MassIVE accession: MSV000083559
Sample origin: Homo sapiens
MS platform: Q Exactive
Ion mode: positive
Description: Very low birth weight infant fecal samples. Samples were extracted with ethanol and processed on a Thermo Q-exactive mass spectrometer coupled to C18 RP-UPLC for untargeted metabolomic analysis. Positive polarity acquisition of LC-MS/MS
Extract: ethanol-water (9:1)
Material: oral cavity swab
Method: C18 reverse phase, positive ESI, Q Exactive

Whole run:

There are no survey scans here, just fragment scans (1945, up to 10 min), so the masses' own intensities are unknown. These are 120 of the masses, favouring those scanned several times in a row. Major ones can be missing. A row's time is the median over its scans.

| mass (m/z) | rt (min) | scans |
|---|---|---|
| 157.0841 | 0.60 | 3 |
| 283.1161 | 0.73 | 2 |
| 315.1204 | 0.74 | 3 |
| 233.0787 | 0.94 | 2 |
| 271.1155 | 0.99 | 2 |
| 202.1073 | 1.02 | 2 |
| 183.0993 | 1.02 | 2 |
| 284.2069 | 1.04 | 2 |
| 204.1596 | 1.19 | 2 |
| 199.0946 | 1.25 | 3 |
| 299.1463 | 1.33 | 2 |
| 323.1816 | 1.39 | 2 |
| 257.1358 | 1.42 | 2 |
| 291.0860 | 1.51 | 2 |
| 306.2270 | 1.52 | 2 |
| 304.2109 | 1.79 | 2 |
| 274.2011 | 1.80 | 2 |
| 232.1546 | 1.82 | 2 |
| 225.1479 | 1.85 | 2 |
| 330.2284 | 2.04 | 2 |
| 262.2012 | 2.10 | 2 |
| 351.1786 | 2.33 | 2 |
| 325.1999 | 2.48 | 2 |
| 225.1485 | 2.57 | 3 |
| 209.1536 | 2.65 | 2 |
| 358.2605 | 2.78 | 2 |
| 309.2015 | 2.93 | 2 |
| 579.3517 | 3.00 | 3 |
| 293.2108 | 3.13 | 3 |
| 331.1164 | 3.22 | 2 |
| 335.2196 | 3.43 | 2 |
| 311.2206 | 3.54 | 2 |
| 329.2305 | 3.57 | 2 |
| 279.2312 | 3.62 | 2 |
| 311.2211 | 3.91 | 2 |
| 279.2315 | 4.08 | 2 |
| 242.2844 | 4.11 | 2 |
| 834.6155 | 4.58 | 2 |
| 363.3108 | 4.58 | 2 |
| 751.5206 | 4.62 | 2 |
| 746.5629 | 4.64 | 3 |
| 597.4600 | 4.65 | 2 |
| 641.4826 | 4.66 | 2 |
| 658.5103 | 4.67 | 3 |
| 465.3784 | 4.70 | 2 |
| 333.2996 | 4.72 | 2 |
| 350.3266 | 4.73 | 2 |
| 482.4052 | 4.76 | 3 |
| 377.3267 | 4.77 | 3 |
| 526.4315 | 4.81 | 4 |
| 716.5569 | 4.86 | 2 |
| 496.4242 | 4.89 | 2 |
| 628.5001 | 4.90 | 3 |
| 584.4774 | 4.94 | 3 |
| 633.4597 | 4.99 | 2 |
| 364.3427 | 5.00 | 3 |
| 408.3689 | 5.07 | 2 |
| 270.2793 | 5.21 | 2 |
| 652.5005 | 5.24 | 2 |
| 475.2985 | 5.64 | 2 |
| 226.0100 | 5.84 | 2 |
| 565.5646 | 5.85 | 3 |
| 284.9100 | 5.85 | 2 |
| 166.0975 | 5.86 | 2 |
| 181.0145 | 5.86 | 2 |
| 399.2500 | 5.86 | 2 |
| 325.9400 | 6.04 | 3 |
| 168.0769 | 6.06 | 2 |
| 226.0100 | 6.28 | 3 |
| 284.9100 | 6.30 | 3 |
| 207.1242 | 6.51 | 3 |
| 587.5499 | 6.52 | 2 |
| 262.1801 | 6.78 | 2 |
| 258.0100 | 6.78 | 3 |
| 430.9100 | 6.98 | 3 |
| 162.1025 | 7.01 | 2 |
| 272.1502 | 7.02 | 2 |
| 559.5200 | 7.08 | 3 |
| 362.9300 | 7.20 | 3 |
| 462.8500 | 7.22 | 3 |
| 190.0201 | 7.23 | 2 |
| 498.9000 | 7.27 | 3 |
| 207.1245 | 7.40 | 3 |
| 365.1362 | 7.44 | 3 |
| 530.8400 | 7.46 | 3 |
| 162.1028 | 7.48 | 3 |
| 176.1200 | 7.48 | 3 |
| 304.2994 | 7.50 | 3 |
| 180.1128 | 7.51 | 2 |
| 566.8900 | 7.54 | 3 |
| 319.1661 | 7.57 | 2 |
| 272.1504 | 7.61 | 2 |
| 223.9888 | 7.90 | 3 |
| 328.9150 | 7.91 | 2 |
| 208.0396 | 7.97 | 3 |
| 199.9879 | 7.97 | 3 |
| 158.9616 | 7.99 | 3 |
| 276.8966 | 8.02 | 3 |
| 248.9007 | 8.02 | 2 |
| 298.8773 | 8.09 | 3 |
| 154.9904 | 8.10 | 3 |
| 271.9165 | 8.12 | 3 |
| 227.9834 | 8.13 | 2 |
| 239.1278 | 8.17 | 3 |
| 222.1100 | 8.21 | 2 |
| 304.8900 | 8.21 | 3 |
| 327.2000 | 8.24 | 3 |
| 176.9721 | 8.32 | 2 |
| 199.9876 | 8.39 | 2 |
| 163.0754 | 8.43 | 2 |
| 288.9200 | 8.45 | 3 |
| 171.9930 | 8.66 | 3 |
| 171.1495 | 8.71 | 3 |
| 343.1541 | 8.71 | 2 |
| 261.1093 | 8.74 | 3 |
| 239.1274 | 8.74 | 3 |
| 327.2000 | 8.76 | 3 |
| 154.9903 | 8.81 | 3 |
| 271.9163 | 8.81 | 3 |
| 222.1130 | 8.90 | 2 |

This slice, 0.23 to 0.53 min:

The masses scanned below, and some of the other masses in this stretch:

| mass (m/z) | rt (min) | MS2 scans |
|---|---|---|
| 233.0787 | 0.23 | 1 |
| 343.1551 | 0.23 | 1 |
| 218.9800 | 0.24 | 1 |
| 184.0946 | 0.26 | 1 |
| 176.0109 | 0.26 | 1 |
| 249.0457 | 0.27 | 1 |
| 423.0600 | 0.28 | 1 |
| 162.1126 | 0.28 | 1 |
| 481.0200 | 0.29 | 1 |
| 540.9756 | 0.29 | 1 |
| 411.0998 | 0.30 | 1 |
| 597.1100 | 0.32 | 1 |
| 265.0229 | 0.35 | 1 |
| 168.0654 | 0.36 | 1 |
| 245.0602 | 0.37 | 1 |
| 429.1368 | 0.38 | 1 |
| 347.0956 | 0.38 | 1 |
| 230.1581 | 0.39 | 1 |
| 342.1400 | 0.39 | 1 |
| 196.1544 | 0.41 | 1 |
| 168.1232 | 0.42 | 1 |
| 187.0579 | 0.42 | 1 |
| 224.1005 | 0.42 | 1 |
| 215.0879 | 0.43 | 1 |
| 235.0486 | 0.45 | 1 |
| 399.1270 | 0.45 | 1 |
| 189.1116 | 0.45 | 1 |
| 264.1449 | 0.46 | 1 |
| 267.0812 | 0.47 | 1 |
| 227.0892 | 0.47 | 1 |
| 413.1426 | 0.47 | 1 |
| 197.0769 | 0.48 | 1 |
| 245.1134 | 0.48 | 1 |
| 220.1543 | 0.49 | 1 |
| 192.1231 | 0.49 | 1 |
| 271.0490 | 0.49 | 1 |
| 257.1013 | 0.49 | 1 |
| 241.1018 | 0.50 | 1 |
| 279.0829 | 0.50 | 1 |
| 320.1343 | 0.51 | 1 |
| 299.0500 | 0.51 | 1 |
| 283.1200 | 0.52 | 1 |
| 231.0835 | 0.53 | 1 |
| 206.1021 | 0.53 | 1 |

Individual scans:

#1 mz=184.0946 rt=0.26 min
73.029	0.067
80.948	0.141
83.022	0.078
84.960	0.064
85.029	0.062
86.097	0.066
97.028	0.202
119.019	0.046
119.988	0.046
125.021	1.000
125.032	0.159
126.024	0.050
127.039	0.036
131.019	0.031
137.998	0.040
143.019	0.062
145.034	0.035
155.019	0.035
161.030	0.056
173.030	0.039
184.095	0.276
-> [M+Na]+ of C7H15NO3, probably Carnitine, C[N+](C)(C)CC(O)CC(=O)O. A better scan would help confirm this. Estimated probability 0.72.
Fragment ions: 73.029 C3H5O2+ | 85.029 C4H5O2+ acylcarnitine marker | 86.097 C5H12N+ (C2H3NaO3 lost) | 97.028 C5H5O2+ | 125.021 C4H6NaO3+ (C3H9N lost) | 184.095 precursor
Candidates for C7H16NO3 [M+Na]+, with the chance of each: Carnitine, C[N+](C)(C)CC(O)CC(=O)O, p=0.72 | something else, p=0.28

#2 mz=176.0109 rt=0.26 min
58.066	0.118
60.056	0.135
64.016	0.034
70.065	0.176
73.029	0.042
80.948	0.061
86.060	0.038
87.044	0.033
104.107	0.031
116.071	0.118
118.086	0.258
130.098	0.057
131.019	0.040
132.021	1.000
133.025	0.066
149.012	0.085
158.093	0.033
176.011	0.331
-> Neutral losses: CO2 to 132.021.

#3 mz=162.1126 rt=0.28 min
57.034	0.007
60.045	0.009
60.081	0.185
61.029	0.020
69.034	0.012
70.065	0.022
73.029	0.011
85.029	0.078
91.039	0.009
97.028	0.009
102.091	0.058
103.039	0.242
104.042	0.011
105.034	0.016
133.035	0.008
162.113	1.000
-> Appears at about the same time as scan 1, and the two masses fit one molecule, C7H15NO3, as [M+Na]+ there and [M+H]+ here. So this ion is probably C7H16NO3+.
Fragment ions: 60.081 C3H10N+ | 61.029 C2H5O2+ | 69.034 C4H5O+ | 70.065 C4H8N+ (C3H8O3 lost) | 73.029 C3H5O2+ (C4H11NO lost) | 85.029 C4H5O2+ | 102.091 C5H12NO+ (C2H4O2 lost) | 103.039 C4H7O3+ (C3H9N lost) | 162.113 precursor

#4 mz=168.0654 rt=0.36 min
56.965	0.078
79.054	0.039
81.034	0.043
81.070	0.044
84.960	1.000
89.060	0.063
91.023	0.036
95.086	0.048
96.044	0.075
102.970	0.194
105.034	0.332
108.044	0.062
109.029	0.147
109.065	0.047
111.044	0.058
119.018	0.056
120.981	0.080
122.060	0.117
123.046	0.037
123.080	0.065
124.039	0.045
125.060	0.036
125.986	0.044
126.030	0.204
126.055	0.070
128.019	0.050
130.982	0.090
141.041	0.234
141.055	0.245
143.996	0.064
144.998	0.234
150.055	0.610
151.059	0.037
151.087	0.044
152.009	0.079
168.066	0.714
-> The ion is C8H10NO3+.

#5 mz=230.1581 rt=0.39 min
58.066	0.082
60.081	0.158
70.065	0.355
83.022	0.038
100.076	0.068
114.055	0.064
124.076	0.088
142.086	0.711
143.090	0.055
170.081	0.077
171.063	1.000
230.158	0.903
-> Tentative composition C11H21N2O3+. Estimated probability 0.89. Likely class: Carboxylic acids and derivatives. The selected precursor is its M+1 isotope peak.

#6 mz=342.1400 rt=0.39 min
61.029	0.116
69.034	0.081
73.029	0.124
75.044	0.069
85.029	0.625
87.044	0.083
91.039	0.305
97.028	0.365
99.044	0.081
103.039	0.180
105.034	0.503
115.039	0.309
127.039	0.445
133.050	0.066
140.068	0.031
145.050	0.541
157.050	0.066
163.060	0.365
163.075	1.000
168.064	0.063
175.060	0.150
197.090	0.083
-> C12H24NO10+; most likely C12H20O10 as [M+NH4]+. No structure assigned. Estimated probability 0.96.
Fragment ions: 61.029 C2H5O2+ | 69.034 C4H5O+ | 73.029 C3H5O2+ | 75.044 C3H7O2+ | 85.029 C4H5O2+ | 87.044 C4H7O2+ | 91.039 C3H7O3+ | 97.028 C5H5O2+ | 99.044 C5H7O2+ | 103.039 C4H7O3+ | 105.034 C7H5O+ | 115.039 C5H7O3+ | 127.039 C6H7O3+ | 133.050 C5H9O4+ | 145.050 C6H9O4+ | 157.050 C7H9O4+ | 163.060 C6H11O5+ | 163.075 C10H11O2+ | 175.060 C7H11O5+

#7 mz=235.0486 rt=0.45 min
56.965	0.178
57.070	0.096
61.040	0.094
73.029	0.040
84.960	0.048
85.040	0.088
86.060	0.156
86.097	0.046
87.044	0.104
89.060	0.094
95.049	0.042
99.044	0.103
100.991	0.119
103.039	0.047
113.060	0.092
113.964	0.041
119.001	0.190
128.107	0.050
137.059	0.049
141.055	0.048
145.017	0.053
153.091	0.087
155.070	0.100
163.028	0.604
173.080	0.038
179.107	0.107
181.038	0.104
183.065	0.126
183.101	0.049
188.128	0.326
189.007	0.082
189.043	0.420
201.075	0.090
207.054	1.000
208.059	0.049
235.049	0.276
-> Reads as metal adduct ion. A better scan would help confirm this. Estimated probability 0.87.

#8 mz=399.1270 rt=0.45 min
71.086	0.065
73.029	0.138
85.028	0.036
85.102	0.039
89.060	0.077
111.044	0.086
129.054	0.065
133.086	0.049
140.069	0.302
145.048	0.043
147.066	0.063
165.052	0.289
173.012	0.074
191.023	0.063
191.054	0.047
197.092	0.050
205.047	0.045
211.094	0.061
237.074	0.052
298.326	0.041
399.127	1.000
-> Tentative composition C16H24NaO10+. Estimated probability 0.51.
Fragment ions: 71.086 C5H11+ | 73.029 C3H5O2+ | 85.028 C4H5O2+ | 85.102 C6H13+ | 89.060 C4H9O2+ | 111.044 C6H7O2+ | 129.054 C6H9O3+ | 133.086 C6H13O3+ | 145.048 C4H10NaO4+ | 147.066 C6H11O4+ | 165.052 C7H10NaO3+ | 191.054 C7H11O6+ | 205.047 C9H10NaO4+ | 211.094 C9H16NaO4+ | 237.074 C10H14NaO5+ | 399.127 precursor

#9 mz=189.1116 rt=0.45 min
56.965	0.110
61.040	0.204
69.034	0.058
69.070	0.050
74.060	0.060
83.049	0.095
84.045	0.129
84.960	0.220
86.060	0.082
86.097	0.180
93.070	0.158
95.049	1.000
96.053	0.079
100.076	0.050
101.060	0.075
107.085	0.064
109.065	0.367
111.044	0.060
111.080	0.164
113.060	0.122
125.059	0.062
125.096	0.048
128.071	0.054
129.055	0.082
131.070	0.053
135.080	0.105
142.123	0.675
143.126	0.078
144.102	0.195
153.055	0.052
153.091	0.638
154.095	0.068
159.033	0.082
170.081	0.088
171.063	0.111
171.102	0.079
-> Neutral losses: 2 H2O to 153.091, 3 H2O to 135.080. Low-mass fragments fit 86.097 C5H12N+. Commonly read as 86.097 (leucine or isoleucine immonium), though other structures fit.

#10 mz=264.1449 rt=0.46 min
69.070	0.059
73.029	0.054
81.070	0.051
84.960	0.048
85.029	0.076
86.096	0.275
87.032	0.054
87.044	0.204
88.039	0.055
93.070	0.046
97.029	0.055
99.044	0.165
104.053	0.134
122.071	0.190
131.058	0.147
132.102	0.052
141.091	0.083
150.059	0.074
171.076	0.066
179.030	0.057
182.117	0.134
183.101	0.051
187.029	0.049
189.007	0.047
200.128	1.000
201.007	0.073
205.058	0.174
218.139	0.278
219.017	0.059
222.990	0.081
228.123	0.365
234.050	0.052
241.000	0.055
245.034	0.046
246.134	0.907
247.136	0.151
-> C11H22NO6+; most likely C11H21NO6 as [M+H]+. No structure assigned. Estimated probability 0.93. Likely class: Carboxylic acids and derivatives.
Fragment ions: 69.070 C5H9+ | 73.029 C3H5O2+ | 81.070 C6H9+ | 85.029 C4H5O2+ | 86.096 C5H12N+ | 87.044 C4H7O2+ | 88.039 C3H6NO2+ | 93.070 C7H9+ | 97.029 C5H5O2+ | 99.044 C5H7O2+ | 132.102 C6H14NO2+ | 141.091 C8H13O2+ | 182.117 C10H16NO2+ | 183.101 C10H15O3+ | 200.128 C10H18NO3+ (CH2O2 + H2O lost) | 218.139 C10H20NO4+ (CH2O2 lost) | 228.123 C11H18NO4+ (2 H2O lost) | 246.134 C11H20NO5+ (H2O lost)
Candidates for C11H21NO6 [M+H]+, with the chance of each: CC(C)CC(NCC(=O)C(O)C(O)CO)C(=O)O, p=0.19 | CC(C)CC(NCC1(O)OCC(O)C1O)C(=O)O (in silico), p=0.06 | something else, p=0.75

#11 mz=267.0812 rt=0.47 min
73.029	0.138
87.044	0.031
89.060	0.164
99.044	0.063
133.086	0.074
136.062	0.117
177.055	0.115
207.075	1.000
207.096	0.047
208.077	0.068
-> Low-mass fragments fit 89.060 C4H9O2+, 73.029 C3H5O2+. Commonly read as 89.060 (polyethylene glycol unit), though other structures fit.

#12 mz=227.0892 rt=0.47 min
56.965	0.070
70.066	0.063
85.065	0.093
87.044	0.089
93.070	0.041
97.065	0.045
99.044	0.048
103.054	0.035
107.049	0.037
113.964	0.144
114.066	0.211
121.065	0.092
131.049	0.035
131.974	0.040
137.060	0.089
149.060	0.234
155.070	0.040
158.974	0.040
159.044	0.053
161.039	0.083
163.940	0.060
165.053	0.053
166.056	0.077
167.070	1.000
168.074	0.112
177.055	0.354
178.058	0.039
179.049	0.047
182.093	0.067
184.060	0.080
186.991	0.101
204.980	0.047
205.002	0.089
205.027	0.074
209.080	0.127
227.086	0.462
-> Tentative composition C9H16NaO5+. Another ion of the same compound would help confirm this. Estimated probability 0.79.
Fragment ions: 85.065 C5H9O+ | 87.044 C4H7O2+ | 93.070 C7H9+ | 97.065 C6H9O+ | 99.044 C5H7O2+ | 121.065 C8H9O+ | 137.060 C8H9O2+ | 149.060 C9H9O2+ | 155.070 C8H11O3+ | 165.053 C7H10NaO3+ (C2H6O2 lost) | 167.070 C9H11O3+ | 209.080 C9H14NaO4+ (H2O lost)

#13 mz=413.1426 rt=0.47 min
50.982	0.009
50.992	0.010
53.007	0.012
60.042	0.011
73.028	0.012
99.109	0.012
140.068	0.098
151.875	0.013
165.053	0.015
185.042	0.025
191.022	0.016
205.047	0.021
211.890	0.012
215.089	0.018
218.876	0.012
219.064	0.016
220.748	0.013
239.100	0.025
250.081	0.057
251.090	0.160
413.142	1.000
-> C17H26NaO10+; most likely C17H26O10 as [M+Na]+. No structure assigned. Estimated probability 0.80.
Fragment ions: 73.028 C3H5O2+ | 165.053 C7H10NaO3+ | 185.042 C6H10NaO5+ | 205.047 C9H10NaO4+ | 215.089 C8H16NaO5+ | 250.081 C11H15NaO5+• | 251.090 C11H16NaO5+ | 413.142 precursor
Candidates for C17H26O10 [M+Na]+, with the chance of each: COc1cc(CC(O)CO)cc(OC)c1OC1OC(CO)C(O)C(O)C1O, p=0.25 | something else, p=0.75

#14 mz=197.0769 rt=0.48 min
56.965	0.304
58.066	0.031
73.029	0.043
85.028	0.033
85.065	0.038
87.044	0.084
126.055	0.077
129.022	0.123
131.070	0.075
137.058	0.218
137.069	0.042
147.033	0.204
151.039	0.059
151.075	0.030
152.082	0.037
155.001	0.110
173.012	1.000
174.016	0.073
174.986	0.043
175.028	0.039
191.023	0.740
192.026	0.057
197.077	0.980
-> Tentative composition C8H14NaO4+. A better scan would help confirm this. Some main peaks are unassigned, so the spectrum may be mixed.

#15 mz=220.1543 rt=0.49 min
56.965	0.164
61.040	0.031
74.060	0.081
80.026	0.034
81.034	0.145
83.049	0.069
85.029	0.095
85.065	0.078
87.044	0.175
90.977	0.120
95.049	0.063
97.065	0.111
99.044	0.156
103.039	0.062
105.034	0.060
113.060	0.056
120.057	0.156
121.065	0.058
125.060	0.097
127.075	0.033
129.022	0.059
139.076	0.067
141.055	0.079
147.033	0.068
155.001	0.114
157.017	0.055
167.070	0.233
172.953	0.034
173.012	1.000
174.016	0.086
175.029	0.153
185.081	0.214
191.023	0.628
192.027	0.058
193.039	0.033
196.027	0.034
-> The ion is C10H22NO4+. A better scan would help confirm this. Some main peaks are unassigned, so the spectrum may be mixed.

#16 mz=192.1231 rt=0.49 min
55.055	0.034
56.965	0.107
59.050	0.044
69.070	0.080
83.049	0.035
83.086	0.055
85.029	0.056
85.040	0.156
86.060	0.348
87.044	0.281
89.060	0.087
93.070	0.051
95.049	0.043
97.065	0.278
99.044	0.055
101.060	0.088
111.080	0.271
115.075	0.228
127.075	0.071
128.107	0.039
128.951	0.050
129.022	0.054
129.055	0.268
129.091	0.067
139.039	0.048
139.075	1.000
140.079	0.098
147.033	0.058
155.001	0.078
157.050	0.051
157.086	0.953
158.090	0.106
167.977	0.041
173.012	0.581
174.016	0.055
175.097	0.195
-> The ion is C8H18NO4+. Estimated probability 1.00.
Fragment ions: 59.050 C3H7O+ | 69.070 C5H9+ | 83.086 C6H11+ | 85.029 C4H5O2+ | 87.044 C4H7O2+ | 89.060 C4H9O2+ | 93.070 C7H9+ | 95.049 C6H7O+ | 97.065 C6H9O+ | 99.044 C5H7O2+ | 101.060 C5H9O2+ (C3H9NO2 lost) | 111.080 C7H11O+ | 115.075 C6H11O2+ (C2H7NO2 lost) | 127.075 C7H11O2+ | 129.055 C6H9O3+ | 129.091 C7H13O2+ (CH5NO2 lost) | 139.075 C8H11O2+ (2 H2O + NH3 lost) | 157.086 C8H13O3+ (H2O + NH3 lost) | 175.097 C8H15O4+ (NH3 lost)

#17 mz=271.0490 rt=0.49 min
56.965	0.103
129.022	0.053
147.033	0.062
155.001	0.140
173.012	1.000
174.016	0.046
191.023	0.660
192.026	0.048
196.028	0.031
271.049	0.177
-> Reads as metal adduct ion. Estimated probability 0.67.

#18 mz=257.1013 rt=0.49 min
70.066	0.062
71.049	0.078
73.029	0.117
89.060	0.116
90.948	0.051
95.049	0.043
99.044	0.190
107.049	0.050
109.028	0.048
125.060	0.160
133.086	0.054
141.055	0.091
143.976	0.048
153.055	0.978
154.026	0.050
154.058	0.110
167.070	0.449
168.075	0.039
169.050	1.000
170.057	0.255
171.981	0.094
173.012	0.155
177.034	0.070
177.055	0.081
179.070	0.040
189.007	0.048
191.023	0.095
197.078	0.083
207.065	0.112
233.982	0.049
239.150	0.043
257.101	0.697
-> Tentative composition C12H17O6+. Estimated probability 0.56.
Fragment ions: 71.049 C4H7O+ | 73.029 C3H5O2+ | 89.060 C4H9O2+ | 95.049 C6H7O+ | 99.044 C5H7O2+ | 107.049 C7H7O+ | 109.028 C6H5O2+ | 125.060 C7H9O2+ | 133.086 C6H13O3+ | 141.055 C7H9O3+ | 153.055 C8H9O3+ | 167.070 C9H11O3+ (C3H6O3 lost) | 169.050 C8H9O4+ (C4H8O2 lost) | 170.057 C8H10O4+• | 177.055 C10H9O3+ | 179.070 C10H11O3+ (C2H6O3 lost) | 207.065 C11H11O4+ | 257.101 precursor

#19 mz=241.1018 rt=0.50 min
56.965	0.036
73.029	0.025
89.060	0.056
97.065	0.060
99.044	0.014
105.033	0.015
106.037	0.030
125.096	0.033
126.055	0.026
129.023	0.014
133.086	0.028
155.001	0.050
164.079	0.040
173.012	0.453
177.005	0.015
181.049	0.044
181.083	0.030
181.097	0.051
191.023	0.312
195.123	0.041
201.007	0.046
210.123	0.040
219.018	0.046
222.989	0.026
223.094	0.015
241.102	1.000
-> Low-mass fragments fit 89.060 C4H9O2+, 73.029 C3H5O2+.

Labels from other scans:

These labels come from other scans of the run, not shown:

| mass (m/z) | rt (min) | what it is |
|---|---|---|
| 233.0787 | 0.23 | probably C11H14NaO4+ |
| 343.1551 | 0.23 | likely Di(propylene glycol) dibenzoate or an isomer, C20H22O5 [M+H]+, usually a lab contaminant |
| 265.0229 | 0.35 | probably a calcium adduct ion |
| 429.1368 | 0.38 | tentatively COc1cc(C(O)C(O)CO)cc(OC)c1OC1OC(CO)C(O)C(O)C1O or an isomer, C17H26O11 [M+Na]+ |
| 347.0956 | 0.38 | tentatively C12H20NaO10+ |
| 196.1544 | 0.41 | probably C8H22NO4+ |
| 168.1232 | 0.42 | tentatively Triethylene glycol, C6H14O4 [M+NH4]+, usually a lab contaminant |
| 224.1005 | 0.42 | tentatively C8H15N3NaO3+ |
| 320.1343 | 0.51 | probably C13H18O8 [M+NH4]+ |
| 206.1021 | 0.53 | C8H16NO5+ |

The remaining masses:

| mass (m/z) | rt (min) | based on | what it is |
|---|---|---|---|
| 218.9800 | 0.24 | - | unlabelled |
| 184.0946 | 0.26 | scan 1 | likely Carnitine, C7H15NO3 [M+Na]+ |
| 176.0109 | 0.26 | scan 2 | unlabelled |
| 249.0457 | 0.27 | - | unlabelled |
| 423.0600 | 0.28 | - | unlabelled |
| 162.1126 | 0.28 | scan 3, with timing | probably [M+H]+ of the molecule that gives 184.0946 (likely Carnitine) |
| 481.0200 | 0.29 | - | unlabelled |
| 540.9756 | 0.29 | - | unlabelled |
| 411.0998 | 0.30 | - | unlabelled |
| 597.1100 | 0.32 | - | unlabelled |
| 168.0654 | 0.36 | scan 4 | probably C8H10NO3+ |
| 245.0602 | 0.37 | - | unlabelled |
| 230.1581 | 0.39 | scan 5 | perhaps an isotope peak of C11H21N2O3+ |
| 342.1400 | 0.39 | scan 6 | probably C12H20O10 [M+NH4]+ |
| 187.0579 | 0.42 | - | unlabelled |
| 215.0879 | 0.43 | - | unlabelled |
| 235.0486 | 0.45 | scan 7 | probably a metal adduct ion |
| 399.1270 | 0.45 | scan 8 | tentatively C16H24NaO10+ |
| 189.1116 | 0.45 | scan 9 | unlabelled |
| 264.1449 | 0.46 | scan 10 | probably C11H21NO6 [M+H]+ |
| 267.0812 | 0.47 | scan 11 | unlabelled |
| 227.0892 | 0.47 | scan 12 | tentatively C9H16NaO5+ |
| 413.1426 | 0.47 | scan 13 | probably C17H26O10 [M+Na]+ |
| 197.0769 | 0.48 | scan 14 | tentatively C8H14NaO4+ (the spectrum may be mixed) |
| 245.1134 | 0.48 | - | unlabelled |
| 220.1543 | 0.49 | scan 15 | probably C10H22NO4+ (the spectrum may be mixed) |
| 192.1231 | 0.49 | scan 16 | C8H18NO4+ |
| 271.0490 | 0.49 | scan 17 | probably a metal adduct ion |
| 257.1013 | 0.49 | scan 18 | tentatively C12H17O6+ |
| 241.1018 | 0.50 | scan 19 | unlabelled |
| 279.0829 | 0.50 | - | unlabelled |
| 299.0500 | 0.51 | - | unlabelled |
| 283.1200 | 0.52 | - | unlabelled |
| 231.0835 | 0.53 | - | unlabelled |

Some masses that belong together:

- At 0.26 min, 2 masses probably come from one molecule, likely Carnitine (C7H15NO3): 184.0946 [M+Na]+ and 162.1126 [M+H]+.